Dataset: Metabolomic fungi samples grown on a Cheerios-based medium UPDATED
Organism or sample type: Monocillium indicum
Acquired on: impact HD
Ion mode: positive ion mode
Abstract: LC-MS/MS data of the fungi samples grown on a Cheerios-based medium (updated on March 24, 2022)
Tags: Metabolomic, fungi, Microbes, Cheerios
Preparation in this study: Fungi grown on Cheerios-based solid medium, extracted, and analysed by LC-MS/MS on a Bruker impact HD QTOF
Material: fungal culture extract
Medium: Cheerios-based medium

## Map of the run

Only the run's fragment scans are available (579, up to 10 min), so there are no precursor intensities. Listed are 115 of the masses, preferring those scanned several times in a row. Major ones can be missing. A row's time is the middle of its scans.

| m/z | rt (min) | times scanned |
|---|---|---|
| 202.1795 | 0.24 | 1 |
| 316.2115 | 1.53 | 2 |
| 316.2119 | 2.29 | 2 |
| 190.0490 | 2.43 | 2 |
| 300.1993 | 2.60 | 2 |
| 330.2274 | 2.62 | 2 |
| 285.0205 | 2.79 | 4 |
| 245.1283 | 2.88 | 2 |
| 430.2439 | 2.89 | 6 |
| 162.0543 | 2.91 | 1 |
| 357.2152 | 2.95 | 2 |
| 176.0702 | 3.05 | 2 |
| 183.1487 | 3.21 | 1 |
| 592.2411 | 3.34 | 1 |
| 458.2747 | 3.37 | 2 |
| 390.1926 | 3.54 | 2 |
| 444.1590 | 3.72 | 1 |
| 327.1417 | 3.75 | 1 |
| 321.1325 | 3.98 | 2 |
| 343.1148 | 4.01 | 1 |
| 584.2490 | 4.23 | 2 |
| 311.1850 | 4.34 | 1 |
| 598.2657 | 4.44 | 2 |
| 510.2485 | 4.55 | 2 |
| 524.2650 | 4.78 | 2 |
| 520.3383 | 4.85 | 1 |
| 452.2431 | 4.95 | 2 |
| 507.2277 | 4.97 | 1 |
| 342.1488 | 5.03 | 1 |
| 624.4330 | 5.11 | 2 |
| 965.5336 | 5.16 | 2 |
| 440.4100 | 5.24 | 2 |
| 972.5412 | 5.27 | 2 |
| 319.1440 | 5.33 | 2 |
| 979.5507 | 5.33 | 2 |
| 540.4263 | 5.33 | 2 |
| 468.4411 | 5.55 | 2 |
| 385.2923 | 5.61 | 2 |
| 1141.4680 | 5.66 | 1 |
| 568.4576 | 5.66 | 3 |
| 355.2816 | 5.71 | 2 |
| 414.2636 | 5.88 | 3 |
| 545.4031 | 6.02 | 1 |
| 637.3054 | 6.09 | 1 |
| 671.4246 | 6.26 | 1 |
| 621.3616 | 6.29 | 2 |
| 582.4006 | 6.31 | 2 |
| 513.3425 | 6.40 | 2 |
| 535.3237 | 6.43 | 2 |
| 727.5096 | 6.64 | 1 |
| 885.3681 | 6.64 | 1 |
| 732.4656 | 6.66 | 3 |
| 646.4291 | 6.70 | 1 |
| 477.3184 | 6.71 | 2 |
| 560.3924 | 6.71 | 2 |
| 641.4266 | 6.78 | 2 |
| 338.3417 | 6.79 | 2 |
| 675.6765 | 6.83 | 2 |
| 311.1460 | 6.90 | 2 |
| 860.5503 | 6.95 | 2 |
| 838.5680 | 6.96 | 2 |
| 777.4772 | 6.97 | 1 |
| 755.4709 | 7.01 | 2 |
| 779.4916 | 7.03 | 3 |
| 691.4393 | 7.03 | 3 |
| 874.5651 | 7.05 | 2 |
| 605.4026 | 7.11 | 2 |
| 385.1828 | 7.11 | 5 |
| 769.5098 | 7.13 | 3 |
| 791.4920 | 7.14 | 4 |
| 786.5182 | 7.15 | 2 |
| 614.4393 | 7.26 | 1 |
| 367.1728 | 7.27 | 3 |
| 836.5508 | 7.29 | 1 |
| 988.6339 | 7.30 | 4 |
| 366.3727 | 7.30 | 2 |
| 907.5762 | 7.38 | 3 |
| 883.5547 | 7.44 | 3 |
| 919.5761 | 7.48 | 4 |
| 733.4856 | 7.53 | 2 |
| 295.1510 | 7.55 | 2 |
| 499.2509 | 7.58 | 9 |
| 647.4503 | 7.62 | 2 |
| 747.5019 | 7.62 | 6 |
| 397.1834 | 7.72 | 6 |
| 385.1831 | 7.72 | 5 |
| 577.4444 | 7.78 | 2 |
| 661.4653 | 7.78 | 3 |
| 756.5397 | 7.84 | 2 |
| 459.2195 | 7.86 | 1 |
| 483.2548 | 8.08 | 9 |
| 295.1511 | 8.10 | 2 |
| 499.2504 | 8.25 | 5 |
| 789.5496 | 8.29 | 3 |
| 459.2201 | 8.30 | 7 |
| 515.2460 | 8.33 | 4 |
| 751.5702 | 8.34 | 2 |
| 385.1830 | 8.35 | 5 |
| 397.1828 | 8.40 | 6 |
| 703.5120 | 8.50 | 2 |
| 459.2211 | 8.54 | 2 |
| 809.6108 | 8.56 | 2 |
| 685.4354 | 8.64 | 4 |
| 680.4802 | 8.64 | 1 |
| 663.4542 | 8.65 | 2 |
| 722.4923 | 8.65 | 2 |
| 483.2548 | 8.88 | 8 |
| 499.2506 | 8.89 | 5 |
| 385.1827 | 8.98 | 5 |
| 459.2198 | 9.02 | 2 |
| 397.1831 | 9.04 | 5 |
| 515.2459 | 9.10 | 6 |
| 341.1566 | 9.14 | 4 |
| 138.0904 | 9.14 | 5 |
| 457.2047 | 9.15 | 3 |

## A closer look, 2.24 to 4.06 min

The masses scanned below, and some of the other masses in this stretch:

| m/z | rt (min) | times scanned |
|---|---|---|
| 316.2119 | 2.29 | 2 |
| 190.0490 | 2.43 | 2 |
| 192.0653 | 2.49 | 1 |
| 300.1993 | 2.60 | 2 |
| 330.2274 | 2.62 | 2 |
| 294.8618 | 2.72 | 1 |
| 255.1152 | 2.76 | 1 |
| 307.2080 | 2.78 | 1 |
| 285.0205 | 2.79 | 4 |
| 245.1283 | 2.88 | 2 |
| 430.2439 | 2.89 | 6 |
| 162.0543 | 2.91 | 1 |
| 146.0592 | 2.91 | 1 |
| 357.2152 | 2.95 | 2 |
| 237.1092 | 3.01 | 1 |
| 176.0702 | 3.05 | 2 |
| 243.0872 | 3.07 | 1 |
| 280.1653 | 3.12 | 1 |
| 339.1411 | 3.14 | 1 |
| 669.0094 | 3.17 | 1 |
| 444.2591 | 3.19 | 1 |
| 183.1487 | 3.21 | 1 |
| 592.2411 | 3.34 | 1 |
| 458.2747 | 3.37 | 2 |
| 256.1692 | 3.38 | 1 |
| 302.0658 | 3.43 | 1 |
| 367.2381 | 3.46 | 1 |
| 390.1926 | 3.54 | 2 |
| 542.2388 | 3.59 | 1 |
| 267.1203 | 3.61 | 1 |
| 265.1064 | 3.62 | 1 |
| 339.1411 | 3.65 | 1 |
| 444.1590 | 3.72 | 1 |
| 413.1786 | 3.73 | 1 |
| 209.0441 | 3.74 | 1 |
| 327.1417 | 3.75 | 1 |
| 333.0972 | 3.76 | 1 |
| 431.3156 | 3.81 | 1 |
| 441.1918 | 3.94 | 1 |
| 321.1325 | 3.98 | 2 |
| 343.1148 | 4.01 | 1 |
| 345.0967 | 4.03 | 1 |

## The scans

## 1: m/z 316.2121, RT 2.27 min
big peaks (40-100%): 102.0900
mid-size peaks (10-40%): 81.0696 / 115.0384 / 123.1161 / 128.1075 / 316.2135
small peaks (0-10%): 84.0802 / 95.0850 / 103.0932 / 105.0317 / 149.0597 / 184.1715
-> C16H30NO5+; most likely C16H29NO5 as [M+H]+. No structure assigned. Estimated probability 0.90. Class: Fatty Acyls.
Annotated peaks:
81.0696 C6H9+
84.0802 C5H10N+
95.0850 C7H11+
102.0900 C5H12NO+
115.0384 C5H7O3+
123.1161 C9H15+
149.0597 C9H9O2+
316.2135 precursor
Possible structures for C16H29NO5 [M+H]+ (probability):
COC(=O)CCC(=O)OCCN1C(C)(C)CC(O)CC1(C)C 0.11
CC1(C)CC(OC(=O)CCCC(=O)O)CC(C)(C)N1CCO (in silico) 0.03
COC(=O)CCC(=O)OC1CC(C)(C)N(CCO)C(C)(C)C1 (in silico) 0.03
none of these 0.83

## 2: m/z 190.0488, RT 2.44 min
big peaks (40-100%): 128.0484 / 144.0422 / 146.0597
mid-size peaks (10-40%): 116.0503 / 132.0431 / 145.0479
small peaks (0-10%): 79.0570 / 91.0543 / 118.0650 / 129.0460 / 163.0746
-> Tentative composition C10H8NO3+. The call may need more than this one scan. Estimated probability 0.75.
Annotated peaks:
91.0543 C7H7+
118.0650 C8H8N+
128.0484 C9H6N+
132.0431 C8H6NO+
146.0597 C9H8NO+
Possible structures (probability):
2-hydroxyquinolin-1-ium-1-carboxylic acid, O=C(O)[n+]1c(O)ccc2ccccc21 as [M+H]+ 0.14
quinolin-8-yl hydrogen carbonate, O=C(O)Oc1cccc2cccnc12 as [M+H]+ 0.08
1-oxoisoquinoline-2-carboxylic acid, O=C(O)n1ccc2ccccc2c1=O as [M+H]+ 0.06
4-oxoquinoline-1-carboxylic acid, O=C(O)n1ccc(=O)c2ccccc21 as [M+H]+ 0.05
none of these 0.67

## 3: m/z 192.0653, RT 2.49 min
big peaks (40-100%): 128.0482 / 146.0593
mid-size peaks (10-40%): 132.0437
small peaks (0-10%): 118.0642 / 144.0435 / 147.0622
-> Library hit: (2-oxo-2,3-dihydro-1H-indol-3-yl)acetic acid; C10H9NO3; [M+H]+; O=C(O)CC1C(O)=Nc2ccccc21. Ambiguous: 2-oxo-1,2,3,4-tetrahydroquinoline-4-carboxylic acid (O=C1CC(C(=O)O)c2ccccc2N1) fits too. (Organoheterocyclic compounds / Indoles and derivatives).
Annotated peaks:
118.0642 C8H8N+
128.0482 C9H6N+
132.0437 C8H6NO+
146.0593 C9H8NO+

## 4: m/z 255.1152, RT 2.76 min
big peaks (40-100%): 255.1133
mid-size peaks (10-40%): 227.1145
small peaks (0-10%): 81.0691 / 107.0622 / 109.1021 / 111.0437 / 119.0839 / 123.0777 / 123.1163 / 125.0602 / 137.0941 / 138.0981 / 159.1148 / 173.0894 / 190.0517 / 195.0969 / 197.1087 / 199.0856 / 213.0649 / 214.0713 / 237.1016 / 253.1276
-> Small ions: 123.1163 C9H15+, 81.0691 C6H9+.

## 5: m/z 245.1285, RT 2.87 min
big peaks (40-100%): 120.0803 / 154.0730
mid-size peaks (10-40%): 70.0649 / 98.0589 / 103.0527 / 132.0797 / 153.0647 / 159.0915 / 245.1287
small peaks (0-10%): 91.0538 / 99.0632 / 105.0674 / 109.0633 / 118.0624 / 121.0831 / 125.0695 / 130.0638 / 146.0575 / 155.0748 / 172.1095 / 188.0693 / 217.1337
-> Composition C14H17N2O2+; not identified further. Estimated probability 1.00. Class: Carboxylic acids and derivatives.
Annotated peaks:
70.0649 C4H8N+
91.0538 C7H7+
98.0589 C5H8NO+
120.0803 C8H10N+
125.0695 C6H9N2O+
130.0638 C9H8N+
132.0797 C9H10N+
153.0647 C7H9N2O2+
154.0730 C7H10N2O2+•
159.0915 C10H11N2+
188.0693 C11H10NO2+
217.1337 C13H17N2O+
245.1287 precursor

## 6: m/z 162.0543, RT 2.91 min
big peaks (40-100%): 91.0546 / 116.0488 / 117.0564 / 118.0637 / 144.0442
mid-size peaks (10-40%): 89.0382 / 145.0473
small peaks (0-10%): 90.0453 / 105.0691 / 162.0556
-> C9H7NO2, seen as [M+H]+. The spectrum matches Indole-3-carboxylic acid, O=C(O)c1c[nH]c2ccccc12 (MSI level 2). Compound class: Organoheterocyclic compounds > Indoles and derivatives.
Annotated peaks:
89.0382 C7H5+
91.0546 C7H7+
116.0488 C8H6N+
117.0564 C8H7N+•
118.0637 C8H8N+
144.0442 C9H6NO+
162.0556 precursor

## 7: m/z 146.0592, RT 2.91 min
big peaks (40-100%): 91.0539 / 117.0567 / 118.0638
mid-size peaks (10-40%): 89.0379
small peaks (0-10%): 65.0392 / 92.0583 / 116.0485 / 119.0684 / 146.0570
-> Composition C9H8NO+; not identified further. Estimated probability 1.00.
Annotated peaks:
65.0392 C5H5+
89.0379 C7H5+
91.0539 C7H7+
116.0485 C8H6N+
117.0567 C8H7N+•
118.0638 C8H8N+

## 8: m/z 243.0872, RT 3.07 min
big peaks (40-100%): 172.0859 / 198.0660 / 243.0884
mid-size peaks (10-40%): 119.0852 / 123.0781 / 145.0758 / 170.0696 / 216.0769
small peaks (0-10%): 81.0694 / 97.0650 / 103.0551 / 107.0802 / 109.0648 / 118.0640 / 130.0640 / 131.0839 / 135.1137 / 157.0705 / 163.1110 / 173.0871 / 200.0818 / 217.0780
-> Tentative: lumichrome (C12H10N4O2, [M+H]+), Cc1cc2nc3[nH]c(=O)[nH]c(=O)c3nc2cc1C, or a close isomer. Compound class: Organoheterocyclic compounds > Pteridines and derivatives.
Annotated peaks:
118.0640 C8H8N+
130.0640 C9H8N+
145.0758 C9H9N2+
170.0696 C10H8N3+
172.0859 C10H10N3+
198.0660 C11H8N3O+
200.0818 C11H10N3O+
216.0769 C11H10N3O2+
243.0884 precursor

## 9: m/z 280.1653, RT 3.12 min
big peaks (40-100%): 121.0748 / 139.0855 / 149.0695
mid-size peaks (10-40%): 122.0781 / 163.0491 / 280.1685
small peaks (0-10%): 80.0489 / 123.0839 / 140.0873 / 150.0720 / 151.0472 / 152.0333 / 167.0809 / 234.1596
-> C14H22N3O3+; most likely C14H21N3O3 as [M+H]+. No structure assigned. Estimated probability 0.97. Class: Carboxylic acids and derivatives.
Annotated peaks:
80.0489 C5H6N+
121.0748 C7H9N2+
139.0855 C7H11N2O+
149.0695 C8H9N2O+
152.0333 C7H6NO3+
163.0491 C8H7N2O2+
167.0809 C8H11N2O2+
234.1596 C13H20N3O+
Possible structures for C14H21N3O3 [M+H]+ (probability):
Cc1nc(C)c(C(=O)NC(CC(C)C)C(=O)O)nc1C 0.06
CCC(C)C(NC(=O)c1nc(C)c(C)nc1C)C(=O)O 0.04
none of these 0.90

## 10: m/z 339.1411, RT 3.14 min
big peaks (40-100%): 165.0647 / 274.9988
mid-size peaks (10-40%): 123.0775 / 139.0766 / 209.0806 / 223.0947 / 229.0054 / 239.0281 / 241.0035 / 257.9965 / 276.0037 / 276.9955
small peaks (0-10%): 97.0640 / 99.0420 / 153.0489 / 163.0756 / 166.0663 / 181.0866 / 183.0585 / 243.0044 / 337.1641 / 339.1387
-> Tentative composition C15H24NaO7+. The call may need more than this one scan. Much of the strong signal is not assigned to this ion.

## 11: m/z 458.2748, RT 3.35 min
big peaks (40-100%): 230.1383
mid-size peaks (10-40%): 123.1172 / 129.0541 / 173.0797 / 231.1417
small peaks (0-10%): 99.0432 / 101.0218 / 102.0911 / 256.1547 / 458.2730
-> C23H40NO8+; most likely C23H39NO8 as [M+H]+. No structure assigned. Estimated probability 0.93. Class: Carboxylic acids and derivatives.
Annotated peaks:
99.0432 C5H7O2+
102.0911 C5H12NO+
123.1172 C9H15+
129.0541 C6H9O3+
173.0797 C8H13O4+
230.1383 C11H20NO4+
256.1547 C13H22NO4+
458.2730 precursor
Possible structures for C23H39NO8 [M+H]+ (probability):
CCOC(=O)CCC(=O)OCCN1C(C)(C)CC(OC(=O)CCC(=O)OCC)CC1(C)C (in silico) 0.22
none of these 0.78

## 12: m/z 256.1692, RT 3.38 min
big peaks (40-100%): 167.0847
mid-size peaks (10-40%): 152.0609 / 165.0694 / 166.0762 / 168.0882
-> Composition C17H22NO+; not identified further. Estimated probability 1.00. Class: Benzene and substituted derivatives.
Annotated peaks:
152.0609 C12H8+•
166.0762 C13H10+•
167.0847 C13H11+

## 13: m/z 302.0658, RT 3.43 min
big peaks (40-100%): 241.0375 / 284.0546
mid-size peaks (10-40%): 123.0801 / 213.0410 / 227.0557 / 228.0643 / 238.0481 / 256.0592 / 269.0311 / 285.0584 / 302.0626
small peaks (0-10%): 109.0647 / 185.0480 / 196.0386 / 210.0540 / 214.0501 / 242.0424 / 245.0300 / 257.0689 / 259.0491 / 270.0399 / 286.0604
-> Mass differences fit H2O to 284.0546, CH2O2 to 256.0592, CH2O2 + H2O to 238.0481, C2H2O3 to 228.0643.

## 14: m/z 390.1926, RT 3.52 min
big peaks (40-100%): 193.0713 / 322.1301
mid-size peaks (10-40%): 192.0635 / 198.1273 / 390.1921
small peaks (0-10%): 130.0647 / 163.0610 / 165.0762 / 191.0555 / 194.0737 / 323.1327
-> Neutral formula C22H23N5O2 ([M+H]+); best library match Roquefortine C, SMILES C=CC(C)(C)C12CC3C(O)=NC(=Cc4cnc[nH]4)C(=O)N3C1Nc1ccccc12. Class: Organoheterocyclic compounds > Indoles and derivatives.
Annotated peaks:
130.0647 C9H8N+
163.0610 C7H7N4O+
165.0762 C7H9N4O+
191.0555 C8H7N4O2+
192.0635 C8H8N4O2+•
193.0713 C8H9N4O2+
198.1273 C14H16N+
322.1301 C17H16N5O2+ from *C12CC3C(O)=NC(=Cc4cnc[nH]4)C(=O)N3C1Nc1ccccc12
390.1921 precursor

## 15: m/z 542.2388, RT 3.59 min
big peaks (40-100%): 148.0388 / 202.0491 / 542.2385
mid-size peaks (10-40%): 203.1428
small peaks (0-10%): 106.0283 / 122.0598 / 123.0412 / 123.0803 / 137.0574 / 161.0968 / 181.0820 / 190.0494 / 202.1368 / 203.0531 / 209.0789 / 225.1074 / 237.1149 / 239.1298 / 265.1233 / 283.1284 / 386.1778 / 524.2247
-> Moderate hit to 7-deacetylpyripyropene A, CC(=O)OCC1(C)C(OC(C)=O)CCC2(C)C1CC(O)C1(C)Oc3cc(-c4cccnc4)oc(=O)c3C(O)C21; C29H35NO9 as [M+H]+. The formula is firmer than the structure. Class: Lipids and lipid-like molecules / Steroids and steroid derivatives.
Annotated peaks:
106.0283 C6H4NO+
122.0598 C7H8NO+
148.0388 C8H6NO2+
190.0494 C10H8NO3+
202.0491 C11H8NO3+
203.1428 C14H19O+
386.1778 C18H28NO8+
524.2247 C29H34NO8+
542.2385 precursor

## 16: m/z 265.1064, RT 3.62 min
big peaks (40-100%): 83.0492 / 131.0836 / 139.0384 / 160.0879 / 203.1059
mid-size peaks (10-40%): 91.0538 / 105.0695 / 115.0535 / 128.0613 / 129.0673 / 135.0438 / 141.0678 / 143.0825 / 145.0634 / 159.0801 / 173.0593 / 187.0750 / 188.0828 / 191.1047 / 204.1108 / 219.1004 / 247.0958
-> C14H17O5+; most likely C14H16O5 as [M+H]+. No structure assigned. Estimated probability 0.96.
Annotated peaks:
83.0492 C5H7O+
91.0538 C7H7+
105.0695 C8H9+
115.0535 C9H7+
128.0613 C10H8+•
135.0438 C8H7O2+
139.0384 C7H7O3+
145.0634 C10H9O+
159.0801 C11H11O+
160.0879 C11H12O+•
173.0593 C11H9O2+
187.0750 C12H11O2+
188.0828 C12H12O2+•
203.1059 C13H15O2+
219.1004 C13H15O3+
247.0958 C14H15O4+
Possible structures for C14H16O5 [M+H]+ (probability):
Infectopyrone, COc1cc(C(C)=CC(C)=CC(=O)O)oc(=O)c1C 0.19
none of these 0.81

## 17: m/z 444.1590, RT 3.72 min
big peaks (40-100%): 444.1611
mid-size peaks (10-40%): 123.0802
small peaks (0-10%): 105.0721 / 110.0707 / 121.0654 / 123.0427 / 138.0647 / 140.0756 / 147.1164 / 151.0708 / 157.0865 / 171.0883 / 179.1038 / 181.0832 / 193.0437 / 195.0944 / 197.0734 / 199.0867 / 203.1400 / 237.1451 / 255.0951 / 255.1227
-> Ranked ion formulas (unconfirmed): C22H26N3O5S+, score 0.55. The first would be C22H25N3O5S as [M+H]+. Under C22H26N3O5S+: assigned product ions: 255.1227 C13H19O5+, 199.0867 C12H11N2O+, 197.0734 C9H13N2OS+, 195.0944 C10H15N2S+, 151.0708 C4H11N2O4+, 147.1164 C11H15+, 138.0647 C6H8N3O+, 110.0707 C5H8N3+, 105.0721 C5H13S+.

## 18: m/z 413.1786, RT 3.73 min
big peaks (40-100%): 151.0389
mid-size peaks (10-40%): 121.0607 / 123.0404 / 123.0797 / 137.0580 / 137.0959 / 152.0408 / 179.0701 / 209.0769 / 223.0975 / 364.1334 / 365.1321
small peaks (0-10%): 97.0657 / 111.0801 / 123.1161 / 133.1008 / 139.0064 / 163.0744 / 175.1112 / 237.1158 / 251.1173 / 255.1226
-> Tentative composition C20H29O9+. A better scan would help confirm this. Estimated probability 0.66.
Annotated peaks:
111.0801 C7H11O+
123.1161 C9H15+
133.1008 C10H13+
137.0959 C9H13O+
151.0389 C8H7O3+
163.0744 C10H11O2+
175.1112 C12H15O+
179.0701 C10H11O3+
255.1226 C13H19O5+

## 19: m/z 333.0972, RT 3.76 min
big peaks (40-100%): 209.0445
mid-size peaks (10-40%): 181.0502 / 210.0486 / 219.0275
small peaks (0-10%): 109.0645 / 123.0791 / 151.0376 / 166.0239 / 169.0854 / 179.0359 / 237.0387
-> Tentatively sulochrin, COC(=O)c1cc(O)cc(OC)c1C(=O)c1c(O)cc(C)cc1O or a related isomer (C17H16O7, [M+H]+). Estimated probability 0.67. Class: Benzene and substituted derivatives.
Annotated peaks:
109.0645 C7H9O+
151.0376 C8H7O3+
169.0854 C9H13O3+
209.0445 C10H9O5+
219.0275 C11H7O5+
237.0387 C11H9O6+
Possible structures for C17H16O7 [M+H]+ (probability):
sulochrin, COC(=O)c1cc(O)cc(OC)c1C(=O)c1c(O)cc(C)cc1O 0.17
COC(=O)c1cc(OC)cc(O)c1C(=O)c1c(O)cc(C)cc1O 0.04
COC(=O)c1cc(O)cc(OC)c1C(=O)c1c(O)ccc(C)c1O 0.04
none of these 0.75

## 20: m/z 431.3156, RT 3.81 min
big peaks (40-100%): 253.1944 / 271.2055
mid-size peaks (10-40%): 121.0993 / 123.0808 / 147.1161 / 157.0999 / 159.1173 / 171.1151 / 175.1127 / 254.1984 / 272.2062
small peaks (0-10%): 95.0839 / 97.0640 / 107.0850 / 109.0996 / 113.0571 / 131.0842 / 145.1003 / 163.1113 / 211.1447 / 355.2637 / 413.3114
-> C27H43O4+; most likely C27H42O4 as [M+H]+. No structure assigned. Estimated probability 0.94. Class: Steroids and steroid derivatives.
Annotated peaks:
97.0640 C6H9O+
107.0850 C8H11+
131.0842 C10H11+
145.1003 C11H13+
147.1161 C11H15+
157.0999 C12H13+
163.1113 C11H15O+
171.1151 C13H15+
253.1944 C19H25+
271.2055 C19H27O+
355.2637 C24H35O2+

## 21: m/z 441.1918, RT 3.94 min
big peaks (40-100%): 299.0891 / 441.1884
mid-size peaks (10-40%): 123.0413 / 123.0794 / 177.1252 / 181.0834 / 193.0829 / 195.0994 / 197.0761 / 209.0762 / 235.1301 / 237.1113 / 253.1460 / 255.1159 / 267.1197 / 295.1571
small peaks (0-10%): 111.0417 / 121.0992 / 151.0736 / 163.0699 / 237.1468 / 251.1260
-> Tentative composition C25H29O7+. A better scan would help confirm this.

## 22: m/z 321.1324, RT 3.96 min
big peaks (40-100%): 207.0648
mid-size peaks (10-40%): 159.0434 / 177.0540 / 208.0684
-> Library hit: mycophenolic acid; C17H20O6; [M+H]+; COc1c(C)c2c(c(O)c1CC=C(C)CCC(=O)O)C(=O)OC2. Compound class: Isocoumarans.
Annotated peaks:
159.0434 C10H7O2+
177.0540 C10H9O3+
207.0648 C11H11O4+ from *Cc1c(O)c2c(c(C)c1OC)COC2=O

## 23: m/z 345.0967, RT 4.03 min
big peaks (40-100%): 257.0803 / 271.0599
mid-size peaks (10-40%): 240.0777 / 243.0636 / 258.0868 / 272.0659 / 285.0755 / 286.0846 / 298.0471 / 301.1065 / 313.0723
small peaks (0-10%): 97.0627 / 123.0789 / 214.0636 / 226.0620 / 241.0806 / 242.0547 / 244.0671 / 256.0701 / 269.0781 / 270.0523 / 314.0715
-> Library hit: Trypacidin; C18H16O7; [M+H]+; COC(=O)C1=CC(=O)C=C(OC)C12Oc1cc(C)cc(OC)c1C2=O.
Annotated peaks:
240.0777 C15H12O3+•
243.0636 C14H11O4+
257.0803 C15H13O4+
258.0868 C15H14O4+•
269.0781 C16H13O4+
271.0599 C15H11O5+
285.0755 C16H13O5+ from *C1=CC(=O)C=C(OC)C12Oc1cc(C)cc(OC)c1C2=O
298.0471 C16H10O6+•
301.1065 C17H17O5+

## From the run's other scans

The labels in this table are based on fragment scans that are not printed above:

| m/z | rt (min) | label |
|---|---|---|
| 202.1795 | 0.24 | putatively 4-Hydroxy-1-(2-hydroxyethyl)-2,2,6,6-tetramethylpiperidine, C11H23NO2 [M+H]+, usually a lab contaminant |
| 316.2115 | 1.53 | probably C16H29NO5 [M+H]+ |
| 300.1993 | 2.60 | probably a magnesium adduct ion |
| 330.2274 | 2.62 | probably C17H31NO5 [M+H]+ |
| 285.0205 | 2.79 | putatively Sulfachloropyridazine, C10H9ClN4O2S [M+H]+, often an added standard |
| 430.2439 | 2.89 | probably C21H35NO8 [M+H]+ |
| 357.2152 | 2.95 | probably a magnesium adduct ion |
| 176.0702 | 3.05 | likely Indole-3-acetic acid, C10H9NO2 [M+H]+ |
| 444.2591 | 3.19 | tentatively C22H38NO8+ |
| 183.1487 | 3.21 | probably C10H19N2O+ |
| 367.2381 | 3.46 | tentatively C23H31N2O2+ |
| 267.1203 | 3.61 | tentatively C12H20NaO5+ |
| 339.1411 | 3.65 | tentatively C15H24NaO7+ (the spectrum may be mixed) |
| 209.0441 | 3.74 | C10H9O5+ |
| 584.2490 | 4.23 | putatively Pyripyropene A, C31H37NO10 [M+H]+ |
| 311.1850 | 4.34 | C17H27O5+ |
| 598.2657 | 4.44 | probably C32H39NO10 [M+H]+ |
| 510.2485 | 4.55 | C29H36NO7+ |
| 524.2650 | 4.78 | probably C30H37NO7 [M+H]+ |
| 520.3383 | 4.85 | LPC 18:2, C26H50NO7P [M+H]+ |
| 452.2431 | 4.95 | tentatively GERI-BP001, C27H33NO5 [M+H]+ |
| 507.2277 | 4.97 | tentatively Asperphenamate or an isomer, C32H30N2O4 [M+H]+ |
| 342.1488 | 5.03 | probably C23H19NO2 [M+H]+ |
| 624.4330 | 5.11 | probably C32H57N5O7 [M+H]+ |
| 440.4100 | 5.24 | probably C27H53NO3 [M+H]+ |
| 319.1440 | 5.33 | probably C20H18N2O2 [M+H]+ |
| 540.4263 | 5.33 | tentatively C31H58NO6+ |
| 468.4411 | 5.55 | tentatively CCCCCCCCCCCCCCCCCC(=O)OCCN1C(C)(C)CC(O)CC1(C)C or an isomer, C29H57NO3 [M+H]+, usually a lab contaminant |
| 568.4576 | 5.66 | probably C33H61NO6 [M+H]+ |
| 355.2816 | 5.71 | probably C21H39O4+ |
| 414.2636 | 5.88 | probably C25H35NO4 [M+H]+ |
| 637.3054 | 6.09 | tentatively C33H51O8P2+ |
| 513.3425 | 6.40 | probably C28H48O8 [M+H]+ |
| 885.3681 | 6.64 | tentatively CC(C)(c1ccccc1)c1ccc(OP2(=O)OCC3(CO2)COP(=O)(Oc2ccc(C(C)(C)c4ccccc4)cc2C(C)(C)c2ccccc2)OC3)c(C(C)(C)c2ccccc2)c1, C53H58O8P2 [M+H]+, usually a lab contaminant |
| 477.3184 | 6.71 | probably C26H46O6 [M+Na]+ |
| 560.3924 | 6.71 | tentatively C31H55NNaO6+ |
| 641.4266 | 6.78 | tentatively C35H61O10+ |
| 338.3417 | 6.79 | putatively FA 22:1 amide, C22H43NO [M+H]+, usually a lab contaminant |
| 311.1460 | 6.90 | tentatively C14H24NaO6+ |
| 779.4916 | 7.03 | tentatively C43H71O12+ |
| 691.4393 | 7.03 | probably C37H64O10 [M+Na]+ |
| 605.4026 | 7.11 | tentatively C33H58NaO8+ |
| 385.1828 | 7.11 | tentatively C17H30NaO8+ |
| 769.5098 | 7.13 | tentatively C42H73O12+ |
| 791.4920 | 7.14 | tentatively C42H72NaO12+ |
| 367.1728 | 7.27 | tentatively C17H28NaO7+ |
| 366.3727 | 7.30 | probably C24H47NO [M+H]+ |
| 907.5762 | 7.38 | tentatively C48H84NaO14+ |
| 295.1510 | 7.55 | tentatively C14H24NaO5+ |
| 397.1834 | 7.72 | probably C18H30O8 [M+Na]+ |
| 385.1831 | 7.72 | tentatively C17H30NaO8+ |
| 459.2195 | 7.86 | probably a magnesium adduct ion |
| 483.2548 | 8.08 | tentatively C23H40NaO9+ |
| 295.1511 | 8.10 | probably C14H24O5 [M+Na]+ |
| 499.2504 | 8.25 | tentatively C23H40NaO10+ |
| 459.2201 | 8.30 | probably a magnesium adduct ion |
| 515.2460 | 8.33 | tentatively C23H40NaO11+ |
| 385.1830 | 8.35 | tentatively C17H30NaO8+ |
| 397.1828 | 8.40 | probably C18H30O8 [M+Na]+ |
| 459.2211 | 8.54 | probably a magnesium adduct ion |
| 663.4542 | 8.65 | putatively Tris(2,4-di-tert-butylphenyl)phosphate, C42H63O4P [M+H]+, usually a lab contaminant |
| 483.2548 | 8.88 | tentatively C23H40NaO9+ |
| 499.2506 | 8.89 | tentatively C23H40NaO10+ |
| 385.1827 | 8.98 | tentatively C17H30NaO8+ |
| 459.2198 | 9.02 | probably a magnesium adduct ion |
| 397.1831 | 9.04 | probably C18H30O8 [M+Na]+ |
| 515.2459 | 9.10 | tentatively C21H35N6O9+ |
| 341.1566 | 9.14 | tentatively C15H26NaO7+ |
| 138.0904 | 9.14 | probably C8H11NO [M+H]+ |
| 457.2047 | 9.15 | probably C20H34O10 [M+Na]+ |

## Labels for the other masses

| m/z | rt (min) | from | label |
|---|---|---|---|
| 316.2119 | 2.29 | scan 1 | probably C16H29NO5 [M+H]+ |
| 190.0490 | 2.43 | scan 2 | tentatively C10H8NO3+ |
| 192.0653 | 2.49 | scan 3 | putatively (2-oxo-2,3-dihydro-1H-indol-3-yl)acetic acid or an isomer, C10H9NO3 [M+H]+ |
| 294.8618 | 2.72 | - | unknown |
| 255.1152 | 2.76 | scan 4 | unknown |
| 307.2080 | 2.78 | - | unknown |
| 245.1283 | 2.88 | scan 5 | C14H17N2O2+ |
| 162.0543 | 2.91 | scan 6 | putatively Indole-3-carboxylic acid, C9H7NO2 [M+H]+ |
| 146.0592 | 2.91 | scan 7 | C9H8NO+ |
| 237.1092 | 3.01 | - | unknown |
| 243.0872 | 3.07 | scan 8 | tentatively lumichrome or an isomer, C12H10N4O2 [M+H]+ |
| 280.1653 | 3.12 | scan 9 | probably C14H21N3O3 [M+H]+ |
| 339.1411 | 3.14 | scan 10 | tentatively C15H24NaO7+ (the spectrum may be mixed) |
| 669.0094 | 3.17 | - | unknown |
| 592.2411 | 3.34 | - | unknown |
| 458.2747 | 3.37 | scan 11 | probably C23H39NO8 [M+H]+ |
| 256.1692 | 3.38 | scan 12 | C17H22NO+ |
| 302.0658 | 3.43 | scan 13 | unknown |
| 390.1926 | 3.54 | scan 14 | putatively Roquefortine C, C22H23N5O2 [M+H]+ |
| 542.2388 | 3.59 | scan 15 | tentatively 7-deacetylpyripyropene A or an isomer, C29H35NO9 [M+H]+ |
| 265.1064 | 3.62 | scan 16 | probably C14H16O5 [M+H]+ |
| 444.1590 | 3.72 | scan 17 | unknown |
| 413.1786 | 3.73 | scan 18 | tentatively C20H29O9+ |
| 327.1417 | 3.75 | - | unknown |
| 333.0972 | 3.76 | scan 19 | tentatively sulochrin or an isomer, C17H16O7 [M+H]+ |
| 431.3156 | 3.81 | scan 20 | probably C27H42O4 [M+H]+ |
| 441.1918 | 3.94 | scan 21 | tentatively C25H29O7+ |
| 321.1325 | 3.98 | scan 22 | putatively mycophenolic acid, C17H20O6 [M+H]+ |
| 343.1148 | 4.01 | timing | probably [M+Na]+ of the molecule that gives 321.1325 (putatively mycophenolic acid) |
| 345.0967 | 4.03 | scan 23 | putatively Trypacidin, C18H16O7 [M+H]+ |
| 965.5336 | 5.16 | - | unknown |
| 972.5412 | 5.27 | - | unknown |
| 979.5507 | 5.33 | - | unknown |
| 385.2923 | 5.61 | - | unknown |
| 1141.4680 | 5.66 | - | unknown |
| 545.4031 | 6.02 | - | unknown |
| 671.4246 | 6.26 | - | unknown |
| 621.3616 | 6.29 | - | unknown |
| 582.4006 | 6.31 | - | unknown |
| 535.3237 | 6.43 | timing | probably [M+Na]+ of the molecule that gives 513.3425 (C28H48O8) |
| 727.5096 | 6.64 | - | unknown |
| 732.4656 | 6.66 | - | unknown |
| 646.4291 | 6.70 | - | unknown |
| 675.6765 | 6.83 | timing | probably [2M+H]+ of the molecule that gives 338.3417 (putatively FA 22:1 amide), usually a lab contaminant |
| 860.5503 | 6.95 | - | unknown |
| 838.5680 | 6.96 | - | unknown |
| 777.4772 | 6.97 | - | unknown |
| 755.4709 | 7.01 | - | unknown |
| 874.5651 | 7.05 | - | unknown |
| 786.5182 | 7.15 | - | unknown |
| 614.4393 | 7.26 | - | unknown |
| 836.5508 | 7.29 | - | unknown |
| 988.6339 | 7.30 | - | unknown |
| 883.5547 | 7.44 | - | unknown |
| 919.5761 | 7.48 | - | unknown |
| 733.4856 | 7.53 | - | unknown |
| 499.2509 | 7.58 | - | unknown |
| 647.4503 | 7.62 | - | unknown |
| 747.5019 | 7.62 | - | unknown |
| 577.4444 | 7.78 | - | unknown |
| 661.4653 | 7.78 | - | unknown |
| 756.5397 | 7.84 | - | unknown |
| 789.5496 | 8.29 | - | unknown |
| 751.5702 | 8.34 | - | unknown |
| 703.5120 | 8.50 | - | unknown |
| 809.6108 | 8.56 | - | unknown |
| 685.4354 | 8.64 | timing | probably [M+Na]+ of the molecule that gives 663.4542 (putatively Tris(2,4-di-tert-butylphenyl)phosphate), usually a lab contaminant |
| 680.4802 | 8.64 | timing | probably [M+NH4]+ of the molecule that gives 663.4542 (putatively Tris(2,4-di-tert-butylphenyl)phosphate), usually a lab contaminant |
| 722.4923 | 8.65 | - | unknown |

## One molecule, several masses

- At 3.98 min, 2 masses probably come from one molecule, putatively mycophenolic acid (C17H20O6): 321.1325 [M+H]+ and 343.1148 [M+Na]+.
- At 6.40 min, 2 masses probably come from one molecule, C28H48O8: 513.3425 [M+H]+ and 535.3237 [M+Na]+.
- At 6.79 min, 2 masses probably come from one molecule, putatively FA 22:1 amide (C22H43NO), usually a lab contaminant: 338.3417 [M+H]+ and 675.6765 [2M+H]+.
- At 8.65 min, 3 masses probably come from one molecule, putatively Tris(2,4-di-tert-butylphenyl)phosphate (C42H63O4P), usually a lab contaminant: 663.4542 [M+H]+, 685.4354 [M+Na]+ and 680.4802 [M+NH4]+.